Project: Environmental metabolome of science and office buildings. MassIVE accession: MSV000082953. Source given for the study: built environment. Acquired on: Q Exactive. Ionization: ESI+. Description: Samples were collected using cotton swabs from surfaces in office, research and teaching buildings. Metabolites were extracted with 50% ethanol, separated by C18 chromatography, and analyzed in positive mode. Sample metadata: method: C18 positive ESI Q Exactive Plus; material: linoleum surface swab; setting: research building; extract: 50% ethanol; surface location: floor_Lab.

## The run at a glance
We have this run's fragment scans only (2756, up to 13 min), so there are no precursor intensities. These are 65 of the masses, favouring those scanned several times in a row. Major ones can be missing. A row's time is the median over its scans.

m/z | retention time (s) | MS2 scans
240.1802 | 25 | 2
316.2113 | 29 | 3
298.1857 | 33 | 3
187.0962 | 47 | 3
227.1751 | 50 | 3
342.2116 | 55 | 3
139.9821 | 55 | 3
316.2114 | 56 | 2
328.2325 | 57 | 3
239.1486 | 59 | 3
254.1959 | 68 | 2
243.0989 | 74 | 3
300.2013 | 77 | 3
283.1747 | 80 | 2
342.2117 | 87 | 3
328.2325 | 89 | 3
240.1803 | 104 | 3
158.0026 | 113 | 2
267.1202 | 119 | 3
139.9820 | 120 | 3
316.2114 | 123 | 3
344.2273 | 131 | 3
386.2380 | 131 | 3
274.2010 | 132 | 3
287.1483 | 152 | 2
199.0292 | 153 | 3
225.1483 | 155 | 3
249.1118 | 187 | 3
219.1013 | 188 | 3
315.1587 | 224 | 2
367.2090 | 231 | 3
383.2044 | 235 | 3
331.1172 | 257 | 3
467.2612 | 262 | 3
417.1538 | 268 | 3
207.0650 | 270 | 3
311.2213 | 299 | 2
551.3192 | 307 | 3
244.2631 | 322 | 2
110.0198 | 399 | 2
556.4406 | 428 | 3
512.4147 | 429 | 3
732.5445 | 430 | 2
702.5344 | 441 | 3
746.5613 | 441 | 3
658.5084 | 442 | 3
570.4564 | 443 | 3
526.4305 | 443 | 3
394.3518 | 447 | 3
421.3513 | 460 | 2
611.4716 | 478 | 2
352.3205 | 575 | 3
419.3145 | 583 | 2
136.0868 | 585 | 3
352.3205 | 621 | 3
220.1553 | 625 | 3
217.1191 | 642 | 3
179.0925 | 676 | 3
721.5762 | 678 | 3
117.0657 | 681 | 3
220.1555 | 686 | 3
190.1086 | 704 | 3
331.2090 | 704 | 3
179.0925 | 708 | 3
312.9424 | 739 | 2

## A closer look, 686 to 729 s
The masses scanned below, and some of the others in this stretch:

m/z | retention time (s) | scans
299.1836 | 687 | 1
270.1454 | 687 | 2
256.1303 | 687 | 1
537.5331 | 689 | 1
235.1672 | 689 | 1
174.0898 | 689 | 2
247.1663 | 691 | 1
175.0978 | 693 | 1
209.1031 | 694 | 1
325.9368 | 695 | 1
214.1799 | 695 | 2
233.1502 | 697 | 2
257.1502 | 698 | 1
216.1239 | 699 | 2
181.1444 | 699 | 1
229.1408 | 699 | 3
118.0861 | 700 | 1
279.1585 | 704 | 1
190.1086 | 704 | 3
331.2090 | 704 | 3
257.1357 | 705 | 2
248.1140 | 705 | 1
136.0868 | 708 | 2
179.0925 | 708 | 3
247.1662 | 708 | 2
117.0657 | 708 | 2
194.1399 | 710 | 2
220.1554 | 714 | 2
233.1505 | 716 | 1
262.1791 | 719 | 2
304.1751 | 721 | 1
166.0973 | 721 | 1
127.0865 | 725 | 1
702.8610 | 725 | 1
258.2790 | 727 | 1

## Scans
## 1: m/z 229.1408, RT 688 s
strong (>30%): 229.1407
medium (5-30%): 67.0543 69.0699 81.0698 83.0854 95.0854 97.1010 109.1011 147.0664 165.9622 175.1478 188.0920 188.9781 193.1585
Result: No confident formula. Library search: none.

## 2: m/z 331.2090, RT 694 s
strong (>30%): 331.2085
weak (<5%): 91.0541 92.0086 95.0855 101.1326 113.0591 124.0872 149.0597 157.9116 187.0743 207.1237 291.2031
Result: Small ions: 124.0872 C6H10N3+, 113.0591 C6H9O2+, 101.1326 C7H17+, 95.0855 C7H11+, 91.0541 C7H7+. Often a marker: 91.0541 (benzyl or tropylium); isomers are possible. No confident formula. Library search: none.

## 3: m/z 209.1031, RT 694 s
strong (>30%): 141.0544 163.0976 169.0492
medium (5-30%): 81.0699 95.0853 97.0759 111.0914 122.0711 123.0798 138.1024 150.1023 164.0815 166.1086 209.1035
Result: Tentative composition C9H13N4O2+. This scan alone may not settle the call.
Peak formulas, by exact mass: 81.0699 C6H9+; 95.0853 C7H11+; 97.0759 C5H9N2+; 111.0914 C6H11N2+; 122.0711 C6H8N3+; 138.1024 C7H12N3+; 150.1023 C8H12N3+; 163.0976 C8H11N4+; 164.0815 C8H10N3O+; 209.1035 C9H13N4O2+ precursor

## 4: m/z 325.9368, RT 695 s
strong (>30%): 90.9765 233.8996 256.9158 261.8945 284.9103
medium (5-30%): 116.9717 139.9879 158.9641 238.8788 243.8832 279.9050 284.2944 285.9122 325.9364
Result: Likely inorganic or metal-containing ion.

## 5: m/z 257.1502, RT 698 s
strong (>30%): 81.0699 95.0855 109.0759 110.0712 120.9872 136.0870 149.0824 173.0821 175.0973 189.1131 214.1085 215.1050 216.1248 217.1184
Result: Tentative composition C13H17N6+. This ion alone may not settle the call.
Peak formulas, by exact mass: 81.0699 C6H9+; 95.0855 C7H11+; 109.0759 C6H9N2+; 110.0712 C5H8N3+; 136.0870 C7H10N3+; 149.0824 C7H9N4+; 173.0821 C9H9N4+; 175.0973 C9H11N4+; 189.1131 C10H13N4+; 214.1085 C11H12N5+; 216.1248 C11H14N5+; 217.1184 C10H13N6+

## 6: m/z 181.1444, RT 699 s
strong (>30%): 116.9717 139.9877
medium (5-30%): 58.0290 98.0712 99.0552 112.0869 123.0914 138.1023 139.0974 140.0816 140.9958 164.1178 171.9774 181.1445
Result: Tentative composition C9H17N4+. The call may need more than this one scan. Much of the strong signal is not assigned to this ion.

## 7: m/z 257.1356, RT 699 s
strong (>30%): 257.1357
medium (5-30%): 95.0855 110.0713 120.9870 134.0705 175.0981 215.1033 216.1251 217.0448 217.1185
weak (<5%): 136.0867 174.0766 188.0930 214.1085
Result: Small ions: 136.0867 C7H10N3+, 134.0705 C7H8N3+, 110.0713 C5H8N3+, 95.0855 C7H11+. Often a marker: 110.0713 (histidine immonium); isomers are possible. No confident formula. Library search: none.

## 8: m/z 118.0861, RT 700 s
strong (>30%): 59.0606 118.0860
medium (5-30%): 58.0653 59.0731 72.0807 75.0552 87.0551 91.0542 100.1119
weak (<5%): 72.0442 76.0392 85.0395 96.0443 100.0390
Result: Composition C5H12NO2+; not identified further.

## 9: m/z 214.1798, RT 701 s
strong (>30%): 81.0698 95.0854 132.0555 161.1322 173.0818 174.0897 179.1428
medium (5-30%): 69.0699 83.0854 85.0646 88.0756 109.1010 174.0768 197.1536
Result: Likely formula C12H20O2 ([M+NH4]+, ion C12H24NO2+).
Peak formulas, by exact mass: 69.0699 C5H9+; 81.0698 C6H9+; 83.0854 C6H11+; 85.0646 C5H9O+; 95.0854 C7H11+; 109.1010 C8H13+; 161.1322 C12H17+; 179.1428 C12H19O+; 197.1536 C12H21O2+

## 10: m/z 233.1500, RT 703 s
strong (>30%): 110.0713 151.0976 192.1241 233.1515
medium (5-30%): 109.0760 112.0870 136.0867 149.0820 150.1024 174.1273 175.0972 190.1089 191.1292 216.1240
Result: Tentative composition C11H17N6+. This ion alone may not settle the call.
Peak formulas, by exact mass: 109.0760 C6H9N2+; 110.0713 C5H8N3+; 112.0870 C5H10N3+; 136.0867 C7H10N3+; 149.0820 C7H9N4+; 150.1024 C8H12N3+; 151.0976 C7H11N4+; 175.0972 C9H11N4+; 190.1089 C9H12N5+; 191.1292 C10H15N4+; 192.1241 C9H14N5+; 216.1240 C11H14N5+; 233.1515 C11H17N6+ precursor

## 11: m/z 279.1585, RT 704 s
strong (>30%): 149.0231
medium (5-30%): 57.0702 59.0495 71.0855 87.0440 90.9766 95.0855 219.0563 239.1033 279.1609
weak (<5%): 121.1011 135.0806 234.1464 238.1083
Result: Likely formula C16H22O4 ([M+H]+, ion C16H23O4+). Class: Benzene and substituted derivatives.
Peak formulas, by exact mass: 57.0702 C4H9+; 59.0495 C3H7O+; 71.0855 C5H11+; 87.0440 C4H7O2+; 95.0855 C7H11+; 121.1011 C9H13+; 149.0231 C8H5O3+; 279.1609 C16H23O4+ precursor
Chance of each structure for C16H22O4 [M+H]+: 0.20 Dibutyl phthalate, CCCCOC(=O)c1ccccc1C(=O)OCCCC; 0.11 MEHP, CCCCC(CC)COC(=O)c1ccccc1C(=O)O; 0.10 Diisobutyl phthalate, CC(C)COC(=O)c1ccccc1C(=O)OCC(C)C; 0.04 Octyl hydrogen phthalate, CCCCCCCCOC(=O)c1ccccc1C(=O)O; 0.55 other

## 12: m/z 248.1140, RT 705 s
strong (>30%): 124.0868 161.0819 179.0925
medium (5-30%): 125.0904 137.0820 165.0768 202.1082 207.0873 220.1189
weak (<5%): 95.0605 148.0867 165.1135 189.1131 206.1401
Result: Tentative composition C11H14N5O2+.
Peak formulas, by exact mass: 124.0868 C6H10N3+; 137.0820 C6H9N4+; 148.0867 C8H10N3+; 161.0819 C8H9N4+; 165.0768 C7H9N4O+; 179.0925 C8H11N4O+; 202.1082 C10H12N5+; 207.0873 C9H11N4O2+; 220.1189 C10H14N5O+

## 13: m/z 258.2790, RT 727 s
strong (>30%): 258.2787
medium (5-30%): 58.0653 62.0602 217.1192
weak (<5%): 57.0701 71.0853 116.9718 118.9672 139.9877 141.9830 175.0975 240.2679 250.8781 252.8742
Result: Composition C16H36NO+; not identified further.
Peak formulas, by exact mass: 57.0701 C4H9+; 58.0653 C3H8N+; 62.0602 C2H8NO+; 71.0853 C5H11+; 240.2679 C16H34N+; 258.2787 C16H36NO+ precursor

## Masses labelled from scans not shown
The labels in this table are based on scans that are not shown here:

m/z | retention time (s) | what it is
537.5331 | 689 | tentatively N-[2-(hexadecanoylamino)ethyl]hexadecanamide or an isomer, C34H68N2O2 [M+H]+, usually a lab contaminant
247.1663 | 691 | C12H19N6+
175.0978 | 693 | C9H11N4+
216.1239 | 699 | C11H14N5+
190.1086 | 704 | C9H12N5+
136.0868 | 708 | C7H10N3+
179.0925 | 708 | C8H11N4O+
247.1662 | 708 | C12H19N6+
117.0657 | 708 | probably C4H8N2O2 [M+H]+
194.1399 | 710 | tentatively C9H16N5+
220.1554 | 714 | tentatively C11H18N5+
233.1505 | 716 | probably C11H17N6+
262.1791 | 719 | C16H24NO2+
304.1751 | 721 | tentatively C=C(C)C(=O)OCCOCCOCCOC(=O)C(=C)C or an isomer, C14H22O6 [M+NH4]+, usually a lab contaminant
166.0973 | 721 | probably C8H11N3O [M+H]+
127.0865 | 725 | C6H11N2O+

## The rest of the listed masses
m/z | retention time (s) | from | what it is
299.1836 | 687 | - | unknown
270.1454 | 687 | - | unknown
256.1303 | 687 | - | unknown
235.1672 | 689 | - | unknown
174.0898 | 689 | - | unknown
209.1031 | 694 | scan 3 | tentatively C9H13N4O2+
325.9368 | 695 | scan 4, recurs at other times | probably an inorganic or metal-containing ion (perhaps background, or a peak's tail)
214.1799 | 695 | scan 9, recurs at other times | probably C12H20O2 [M+NH4]+ (perhaps background, or a peak's tail)
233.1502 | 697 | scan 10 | tentatively C11H17N6+
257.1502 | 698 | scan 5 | tentatively C13H17N6+
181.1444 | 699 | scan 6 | tentatively C9H17N4+ (the spectrum may be mixed)
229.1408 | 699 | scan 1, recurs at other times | unknown (perhaps background, or a peak's tail)
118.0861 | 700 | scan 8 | probably C5H12NO2+
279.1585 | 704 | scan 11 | probably C16H22O4 [M+H]+
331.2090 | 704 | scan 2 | unknown
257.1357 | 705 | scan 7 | unknown
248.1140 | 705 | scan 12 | tentatively C11H14N5O2+
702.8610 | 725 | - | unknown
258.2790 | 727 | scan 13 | C16H36NO+